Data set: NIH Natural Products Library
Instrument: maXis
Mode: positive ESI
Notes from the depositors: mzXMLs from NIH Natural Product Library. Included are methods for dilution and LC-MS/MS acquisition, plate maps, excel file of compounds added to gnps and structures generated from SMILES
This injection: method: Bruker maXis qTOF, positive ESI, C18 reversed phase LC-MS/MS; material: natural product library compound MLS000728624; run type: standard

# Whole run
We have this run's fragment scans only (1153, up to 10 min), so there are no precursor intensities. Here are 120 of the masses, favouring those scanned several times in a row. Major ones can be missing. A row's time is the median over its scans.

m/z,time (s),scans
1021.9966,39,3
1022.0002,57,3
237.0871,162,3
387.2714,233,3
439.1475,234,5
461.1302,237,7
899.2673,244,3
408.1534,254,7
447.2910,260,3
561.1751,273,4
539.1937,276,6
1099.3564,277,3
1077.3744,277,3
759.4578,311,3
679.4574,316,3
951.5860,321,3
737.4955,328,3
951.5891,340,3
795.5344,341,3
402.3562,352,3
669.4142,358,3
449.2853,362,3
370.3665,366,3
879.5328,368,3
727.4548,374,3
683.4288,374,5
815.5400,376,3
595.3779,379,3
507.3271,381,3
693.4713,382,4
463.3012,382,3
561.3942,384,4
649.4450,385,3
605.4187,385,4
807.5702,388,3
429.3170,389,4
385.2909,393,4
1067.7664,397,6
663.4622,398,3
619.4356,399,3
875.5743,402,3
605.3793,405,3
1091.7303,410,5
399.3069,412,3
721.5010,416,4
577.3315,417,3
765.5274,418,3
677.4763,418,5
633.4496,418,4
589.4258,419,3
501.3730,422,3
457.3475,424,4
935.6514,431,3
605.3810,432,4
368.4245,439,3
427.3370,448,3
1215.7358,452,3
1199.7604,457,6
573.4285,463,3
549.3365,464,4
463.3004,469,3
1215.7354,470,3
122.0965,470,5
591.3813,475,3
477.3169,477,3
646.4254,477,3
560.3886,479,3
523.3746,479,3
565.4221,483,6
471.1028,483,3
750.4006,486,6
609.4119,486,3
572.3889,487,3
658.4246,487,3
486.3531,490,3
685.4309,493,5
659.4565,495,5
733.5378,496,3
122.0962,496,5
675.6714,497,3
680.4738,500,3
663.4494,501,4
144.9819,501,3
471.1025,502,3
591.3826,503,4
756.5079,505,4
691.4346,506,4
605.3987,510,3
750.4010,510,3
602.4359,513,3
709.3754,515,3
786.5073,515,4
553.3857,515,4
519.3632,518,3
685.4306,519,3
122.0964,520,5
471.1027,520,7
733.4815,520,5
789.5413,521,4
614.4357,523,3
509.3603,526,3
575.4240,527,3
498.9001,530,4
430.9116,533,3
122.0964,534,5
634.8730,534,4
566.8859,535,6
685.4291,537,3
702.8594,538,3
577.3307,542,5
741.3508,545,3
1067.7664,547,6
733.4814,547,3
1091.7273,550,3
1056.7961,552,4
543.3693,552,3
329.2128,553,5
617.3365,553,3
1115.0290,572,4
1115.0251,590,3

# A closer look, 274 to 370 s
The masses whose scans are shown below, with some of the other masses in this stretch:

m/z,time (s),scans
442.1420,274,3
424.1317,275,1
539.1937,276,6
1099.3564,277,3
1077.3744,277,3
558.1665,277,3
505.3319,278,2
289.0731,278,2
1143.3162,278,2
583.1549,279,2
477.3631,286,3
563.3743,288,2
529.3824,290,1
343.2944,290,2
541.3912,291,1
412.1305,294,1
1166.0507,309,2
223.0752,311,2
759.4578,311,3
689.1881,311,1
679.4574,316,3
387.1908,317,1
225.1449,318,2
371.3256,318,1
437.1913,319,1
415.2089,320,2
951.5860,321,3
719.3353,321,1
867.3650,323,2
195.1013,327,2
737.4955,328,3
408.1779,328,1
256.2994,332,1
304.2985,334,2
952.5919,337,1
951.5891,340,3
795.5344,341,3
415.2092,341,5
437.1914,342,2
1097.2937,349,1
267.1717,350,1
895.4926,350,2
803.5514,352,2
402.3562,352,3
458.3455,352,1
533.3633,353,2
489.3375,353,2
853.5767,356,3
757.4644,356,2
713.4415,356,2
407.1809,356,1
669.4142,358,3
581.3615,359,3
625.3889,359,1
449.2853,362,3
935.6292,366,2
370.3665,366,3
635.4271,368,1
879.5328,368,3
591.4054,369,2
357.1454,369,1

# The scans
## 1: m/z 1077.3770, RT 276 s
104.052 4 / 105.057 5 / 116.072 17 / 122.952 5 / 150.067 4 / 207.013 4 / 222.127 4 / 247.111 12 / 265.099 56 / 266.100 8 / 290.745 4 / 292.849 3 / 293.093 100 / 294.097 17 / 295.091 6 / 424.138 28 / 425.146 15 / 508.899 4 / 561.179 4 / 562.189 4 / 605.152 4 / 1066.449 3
Ion C54H61N8O12S2+, likely [2M+H]+ of C27H30N4O6S; structure open. Another ion of the same compound would help confirm this. Confidence 0.73.

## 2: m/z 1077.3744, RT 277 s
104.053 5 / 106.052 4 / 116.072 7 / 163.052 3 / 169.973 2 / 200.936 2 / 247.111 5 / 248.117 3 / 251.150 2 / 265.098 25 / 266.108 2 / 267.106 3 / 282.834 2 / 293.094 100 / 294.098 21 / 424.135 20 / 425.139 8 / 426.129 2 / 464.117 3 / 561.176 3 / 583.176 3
Tentative composition C54H61N8O12S2+. Another ion of the same compound would help confirm this. Confidence 0.60.

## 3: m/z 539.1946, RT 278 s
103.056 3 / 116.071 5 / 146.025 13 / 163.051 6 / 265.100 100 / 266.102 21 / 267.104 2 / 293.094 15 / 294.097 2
Comes out with scan 1, and the two masses fit one molecule, C27H30N4O6S, as [2M+H]+ there and [M+H]+ here. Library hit: CSCCC(NC(=O)C(Cc1ccccc1)n1c(=O)[nH]c2ccccc2c1=O)C(=O)N1CCCC1C(=O)O; C27H30N4O6S; [M+H]+. Belongs to Carboxylic acids and derivatives.

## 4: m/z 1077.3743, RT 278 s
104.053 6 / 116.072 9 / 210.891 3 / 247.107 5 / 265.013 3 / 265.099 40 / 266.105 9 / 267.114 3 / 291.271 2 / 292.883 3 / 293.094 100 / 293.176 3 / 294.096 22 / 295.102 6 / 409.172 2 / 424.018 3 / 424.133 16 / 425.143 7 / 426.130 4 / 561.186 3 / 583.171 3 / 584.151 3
Comes out with scan 3, and the two masses fit one molecule, C27H30N4O6S, as [M+H]+ there and [2M+H]+ here. That would make the ion C54H61N8O12S2+.

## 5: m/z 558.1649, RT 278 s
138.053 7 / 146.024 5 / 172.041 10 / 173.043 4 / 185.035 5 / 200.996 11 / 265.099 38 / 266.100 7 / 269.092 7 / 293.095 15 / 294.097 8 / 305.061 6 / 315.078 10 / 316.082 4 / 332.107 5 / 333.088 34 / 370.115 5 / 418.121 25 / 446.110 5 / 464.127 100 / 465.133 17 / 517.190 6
Ion C28H29N3NaO6S+, likely [M+Na]+ of C28H29N3O6S; structure open. Confidence 0.94. Likely class: Carboxylic acids and derivatives.

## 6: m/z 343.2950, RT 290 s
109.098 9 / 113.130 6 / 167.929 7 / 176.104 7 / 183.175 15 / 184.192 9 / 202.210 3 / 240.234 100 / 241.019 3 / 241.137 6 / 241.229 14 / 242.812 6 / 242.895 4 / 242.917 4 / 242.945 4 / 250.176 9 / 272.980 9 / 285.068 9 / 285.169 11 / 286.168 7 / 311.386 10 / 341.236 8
The ion is C19H39N2O3+. Confidence 0.99. Likely class: Carboxylic acids and derivatives.

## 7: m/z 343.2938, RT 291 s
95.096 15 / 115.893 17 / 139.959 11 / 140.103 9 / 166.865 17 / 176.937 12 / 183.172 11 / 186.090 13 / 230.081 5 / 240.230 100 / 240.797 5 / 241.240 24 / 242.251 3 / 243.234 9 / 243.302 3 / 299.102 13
Tentative composition C19H39N2O3+. Some main peaks are unassigned, so the spectrum may be mixed.

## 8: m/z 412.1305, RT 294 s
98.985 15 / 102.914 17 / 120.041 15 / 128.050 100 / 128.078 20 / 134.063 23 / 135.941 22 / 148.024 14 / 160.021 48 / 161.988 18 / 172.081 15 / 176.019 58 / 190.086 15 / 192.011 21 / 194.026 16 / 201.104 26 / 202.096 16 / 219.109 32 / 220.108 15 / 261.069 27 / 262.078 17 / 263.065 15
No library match. Ranked ion formulas (unconfirmed): C21H22N3O4S+, score 0.19.

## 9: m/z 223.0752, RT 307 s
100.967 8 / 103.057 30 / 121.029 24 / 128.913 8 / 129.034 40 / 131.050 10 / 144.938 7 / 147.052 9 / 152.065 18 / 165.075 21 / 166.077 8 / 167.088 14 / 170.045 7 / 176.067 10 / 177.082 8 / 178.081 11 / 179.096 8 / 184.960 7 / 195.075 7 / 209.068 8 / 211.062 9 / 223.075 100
[M+H]+ of C15H10O2; a weak lead is Flavone, O=c1cc(-c2ccccc2)oc2ccccc12 or something close to it.

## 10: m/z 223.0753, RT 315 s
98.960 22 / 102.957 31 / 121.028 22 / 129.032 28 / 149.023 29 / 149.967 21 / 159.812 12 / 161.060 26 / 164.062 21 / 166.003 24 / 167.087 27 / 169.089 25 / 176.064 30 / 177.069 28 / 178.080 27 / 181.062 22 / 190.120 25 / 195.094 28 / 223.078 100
Ion C15H11O2+, likely [M+H]+ of C15H10O2; structure open.

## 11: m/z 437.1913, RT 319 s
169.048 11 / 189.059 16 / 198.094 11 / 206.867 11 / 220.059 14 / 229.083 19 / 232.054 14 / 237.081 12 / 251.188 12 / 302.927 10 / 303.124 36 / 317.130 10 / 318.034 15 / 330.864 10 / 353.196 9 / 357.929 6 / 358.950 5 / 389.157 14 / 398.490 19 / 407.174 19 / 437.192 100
Tentative composition C24H30NaO6+. A better scan would help confirm this.

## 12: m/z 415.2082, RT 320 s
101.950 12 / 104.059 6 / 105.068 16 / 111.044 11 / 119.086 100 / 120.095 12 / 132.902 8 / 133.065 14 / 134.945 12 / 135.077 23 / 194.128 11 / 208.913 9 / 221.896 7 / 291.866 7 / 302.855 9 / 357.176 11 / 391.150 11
Ion C22H32NaO6+, likely [M+Na]+ of C22H32O6; structure open. A better scan would help confirm this. Confidence 0.81.
Structure candidates for C22H32O6 [M+Na]+, most likely first:
- CC(=O)OC1(C)C(OC(=O)C2(C)OC2C)CCC2(C)CC(=O)C(=C(C)C)CC21, p=0.35
- other, p=0.65

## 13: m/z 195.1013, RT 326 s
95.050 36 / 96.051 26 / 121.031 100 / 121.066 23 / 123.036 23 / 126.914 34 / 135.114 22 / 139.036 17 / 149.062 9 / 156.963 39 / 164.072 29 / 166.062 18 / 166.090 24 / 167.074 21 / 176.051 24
Ion C11H15O3+, likely [M+H]+ of C11H14O3; structure open. Some main peaks are unassigned, so the spectrum may be mixed.

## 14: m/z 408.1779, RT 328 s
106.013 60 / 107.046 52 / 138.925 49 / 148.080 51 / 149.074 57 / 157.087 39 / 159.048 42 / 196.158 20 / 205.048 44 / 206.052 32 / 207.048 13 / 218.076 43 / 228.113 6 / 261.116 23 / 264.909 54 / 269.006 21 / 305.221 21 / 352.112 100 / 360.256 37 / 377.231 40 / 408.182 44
Tentative composition C24H26NO5+. A better scan would help confirm this. Some main peaks are unassigned, so the spectrum may be mixed.

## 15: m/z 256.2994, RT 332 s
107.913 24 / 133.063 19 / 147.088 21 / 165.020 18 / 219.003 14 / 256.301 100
Tentative composition C17H38N+.

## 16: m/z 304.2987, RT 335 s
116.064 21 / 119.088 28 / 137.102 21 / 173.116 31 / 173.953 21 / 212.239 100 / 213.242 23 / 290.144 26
Tentative composition C21H38N+.

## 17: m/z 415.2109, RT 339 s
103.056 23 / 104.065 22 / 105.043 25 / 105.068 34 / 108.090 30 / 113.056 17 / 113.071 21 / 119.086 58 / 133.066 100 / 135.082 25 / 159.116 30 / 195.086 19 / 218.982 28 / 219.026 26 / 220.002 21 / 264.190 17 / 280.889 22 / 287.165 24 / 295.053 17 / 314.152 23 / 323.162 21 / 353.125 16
Tentative composition C24H31O6+. Confidence 0.60.
Structure candidates for C24H30O6 [M+H]+, most likely first:
- CCc1ccc(C2OC3COC(c4ccc(CC)cc4)OC3C(C(O)CO)O2)cc1, p=0.29
- Dimethyldibenzylidene sorbitol, Cc1ccc(C2OC3COC(c4ccc(C)c(C)c4)OC3C(C(O)CO)O2)cc1C, p=0.21
- other, p=0.50

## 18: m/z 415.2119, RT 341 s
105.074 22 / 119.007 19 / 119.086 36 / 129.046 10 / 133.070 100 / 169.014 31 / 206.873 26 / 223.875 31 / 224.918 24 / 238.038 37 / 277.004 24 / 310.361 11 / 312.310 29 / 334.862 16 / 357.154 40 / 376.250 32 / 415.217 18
Tentative composition C24H31O6+. A better scan would help confirm this. Some main peaks are unassigned, so the spectrum may be mixed.

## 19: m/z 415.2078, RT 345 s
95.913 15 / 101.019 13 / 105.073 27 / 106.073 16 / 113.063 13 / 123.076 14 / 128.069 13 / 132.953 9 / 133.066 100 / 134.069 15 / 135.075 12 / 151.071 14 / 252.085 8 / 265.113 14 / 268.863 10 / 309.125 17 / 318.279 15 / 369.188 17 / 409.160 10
Tentative composition C24H31O6+. A better scan would help confirm this. Some main peaks are unassigned, so the spectrum may be mixed.

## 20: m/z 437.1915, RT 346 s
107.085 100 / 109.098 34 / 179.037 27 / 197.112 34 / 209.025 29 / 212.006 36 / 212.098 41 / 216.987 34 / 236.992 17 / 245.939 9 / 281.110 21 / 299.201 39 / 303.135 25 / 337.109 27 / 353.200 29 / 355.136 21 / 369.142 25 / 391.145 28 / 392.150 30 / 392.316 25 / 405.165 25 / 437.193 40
Tentative composition C24H30NaO6+. Another ion of the same compound would help confirm this. Some main peaks are unassigned, so the spectrum may be mixed.

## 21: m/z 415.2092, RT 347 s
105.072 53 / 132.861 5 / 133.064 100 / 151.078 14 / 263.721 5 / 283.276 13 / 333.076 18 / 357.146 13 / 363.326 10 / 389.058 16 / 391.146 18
Tentative composition C24H31O6+. A better scan would help confirm this. Confidence 0.78.

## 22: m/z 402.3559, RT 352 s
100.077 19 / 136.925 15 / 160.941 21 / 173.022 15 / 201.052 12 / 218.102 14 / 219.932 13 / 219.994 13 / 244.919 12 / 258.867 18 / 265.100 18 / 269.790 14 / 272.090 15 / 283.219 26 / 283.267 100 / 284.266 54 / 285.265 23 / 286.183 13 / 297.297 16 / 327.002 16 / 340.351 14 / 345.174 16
Tentative composition C23H48NO4+. A better scan would help confirm this. Some main peaks are unassigned, so the spectrum may be mixed.

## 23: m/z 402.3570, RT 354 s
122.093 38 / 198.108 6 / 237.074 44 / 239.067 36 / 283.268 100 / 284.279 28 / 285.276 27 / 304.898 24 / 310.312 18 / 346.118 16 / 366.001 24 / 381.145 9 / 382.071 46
Tentative composition C23H48NO4+. A better scan would help confirm this. Some main peaks are unassigned, so the spectrum may be mixed.

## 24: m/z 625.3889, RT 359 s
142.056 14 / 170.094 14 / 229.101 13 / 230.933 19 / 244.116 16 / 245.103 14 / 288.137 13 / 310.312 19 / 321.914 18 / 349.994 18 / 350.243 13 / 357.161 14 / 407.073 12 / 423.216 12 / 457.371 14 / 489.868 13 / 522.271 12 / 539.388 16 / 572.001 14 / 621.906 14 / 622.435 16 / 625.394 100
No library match. No confident formula. Precursor loses C3H2O3 to 539.388.

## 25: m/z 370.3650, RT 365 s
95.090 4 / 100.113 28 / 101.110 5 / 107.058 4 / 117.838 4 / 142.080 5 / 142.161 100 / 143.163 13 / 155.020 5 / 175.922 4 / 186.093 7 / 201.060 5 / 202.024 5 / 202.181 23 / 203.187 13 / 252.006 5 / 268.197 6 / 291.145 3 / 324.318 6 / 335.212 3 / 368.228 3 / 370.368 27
Ion C23H48NO2+, likely [M+H]+ of C23H47NO2; structure open. Confidence 0.92.
Structure candidates for C23H47NO2 [M+H]+, most likely first:
- CCCCCCCCCCCCOC(=O)CCN(CCCC)CCCC (in silico), p=0.15
- other, p=0.85

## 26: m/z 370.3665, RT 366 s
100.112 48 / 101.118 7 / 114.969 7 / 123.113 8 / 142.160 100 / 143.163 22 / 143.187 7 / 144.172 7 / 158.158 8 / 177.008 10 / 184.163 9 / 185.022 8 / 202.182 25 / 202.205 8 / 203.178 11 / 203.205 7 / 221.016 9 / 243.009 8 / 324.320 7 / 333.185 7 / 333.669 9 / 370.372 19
Tentative composition C23H48NO2+. Confidence 0.84.

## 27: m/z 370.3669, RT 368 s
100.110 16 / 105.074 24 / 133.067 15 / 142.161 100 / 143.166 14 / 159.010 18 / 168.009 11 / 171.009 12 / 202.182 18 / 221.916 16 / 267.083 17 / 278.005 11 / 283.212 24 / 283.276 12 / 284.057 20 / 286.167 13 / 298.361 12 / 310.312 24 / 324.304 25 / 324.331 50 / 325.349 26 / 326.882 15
Tentative composition C23H48NO2+.

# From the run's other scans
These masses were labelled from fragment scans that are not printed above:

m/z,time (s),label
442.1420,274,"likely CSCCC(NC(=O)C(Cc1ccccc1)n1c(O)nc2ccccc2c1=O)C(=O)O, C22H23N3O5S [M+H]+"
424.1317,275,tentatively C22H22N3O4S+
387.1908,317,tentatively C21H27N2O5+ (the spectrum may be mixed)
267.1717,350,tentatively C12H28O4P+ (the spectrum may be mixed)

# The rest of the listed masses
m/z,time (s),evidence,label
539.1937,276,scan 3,"putatively CSCCC(NC(=O)C(Cc1ccccc1)n1c(=O)[nH]c2ccccc2c1=O)C(=O)N1CCCC1C(=O)O, C27H30N4O6S [M+H]+"
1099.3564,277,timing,probably [2M+Na]+ of the molecule that gives 539.1937 (C27H30N4O6S)
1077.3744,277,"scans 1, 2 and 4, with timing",probably [2M+H]+ of the molecule that gives 539.1937 (C27H30N4O6S)
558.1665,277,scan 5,probably C28H29N3O6S [M+Na]+
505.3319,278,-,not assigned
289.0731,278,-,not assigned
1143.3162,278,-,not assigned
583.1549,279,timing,probably [M+2Na-H]+ of the molecule that gives 539.1937 (C27H30N4O6S)
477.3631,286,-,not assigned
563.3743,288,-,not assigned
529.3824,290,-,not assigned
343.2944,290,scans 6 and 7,C19H39N2O3+
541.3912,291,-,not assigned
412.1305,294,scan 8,not assigned
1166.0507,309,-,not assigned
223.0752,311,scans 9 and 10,"tentatively Flavone or an isomer, C15H10O2 [M+H]+"
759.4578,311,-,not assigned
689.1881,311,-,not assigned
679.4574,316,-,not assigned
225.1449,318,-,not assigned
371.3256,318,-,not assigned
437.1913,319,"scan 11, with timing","tentatively C24H30NaO6+, though it may just be [M+2Na-H]+ of the molecule that gives 415.2089 (C22H32O6)"
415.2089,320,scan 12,probably C22H32O6 [M+Na]+
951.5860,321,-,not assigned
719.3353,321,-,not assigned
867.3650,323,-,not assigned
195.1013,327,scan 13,probably C11H14O3 [M+H]+ (the spectrum may be mixed)
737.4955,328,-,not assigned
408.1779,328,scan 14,tentatively C24H26NO5+ (the spectrum may be mixed)
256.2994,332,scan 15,tentatively C17H38N+
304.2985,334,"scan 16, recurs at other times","tentatively C21H38N+ (perhaps background, or a peak's tail)"
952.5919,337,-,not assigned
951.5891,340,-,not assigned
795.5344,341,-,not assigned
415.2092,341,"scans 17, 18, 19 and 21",tentatively C24H31O6+
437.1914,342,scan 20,tentatively C24H30NaO6+ (the spectrum may be mixed)
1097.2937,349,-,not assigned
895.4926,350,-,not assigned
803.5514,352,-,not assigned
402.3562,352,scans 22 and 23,tentatively C23H48NO4+ (the spectrum may be mixed)
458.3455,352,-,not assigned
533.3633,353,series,"likely a PEG-type polymer or detergent, in a series 44.026 Da apart in neutral mass"
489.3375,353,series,"likely a PEG-type polymer or detergent, in a series 44.026 Da apart in neutral mass"
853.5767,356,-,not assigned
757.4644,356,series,"likely a PEG-type polymer or detergent, in a series 44.026 Da apart in neutral mass"
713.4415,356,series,"likely a PEG-type polymer or detergent, in a series 44.026 Da apart in neutral mass"
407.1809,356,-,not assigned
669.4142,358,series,"likely a PEG-type polymer or detergent, in a series 44.026 Da apart in neutral mass"
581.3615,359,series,"likely a PEG-type polymer or detergent, in a series 44.026 Da apart in neutral mass"
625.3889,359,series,"likely a PEG-type polymer or detergent, in a series 44.026 Da apart in neutral mass"
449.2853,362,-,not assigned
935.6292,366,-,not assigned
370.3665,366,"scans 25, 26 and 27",probably C23H47NO2 [M+H]+
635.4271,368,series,"likely a PEG-type polymer or detergent, in a series 44.026 Da apart in neutral mass"
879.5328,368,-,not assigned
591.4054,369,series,"likely a PEG-type polymer or detergent, in a series 44.026 Da apart in neutral mass"
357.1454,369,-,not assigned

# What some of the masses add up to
- At 276 s, 4 masses probably come from one molecule, putatively CSCCC(NC(=O)C(Cc1ccccc1)n1c(=O)[nH]c2ccccc2c1=O)C(=O)N1CCCC1C(=O)O (C27H30N4O6S): 539.1937 [M+H]+, 583.1549 [M+2Na-H]+, 1077.3744 [2M+H]+ and 1099.3564 [2M+Na]+.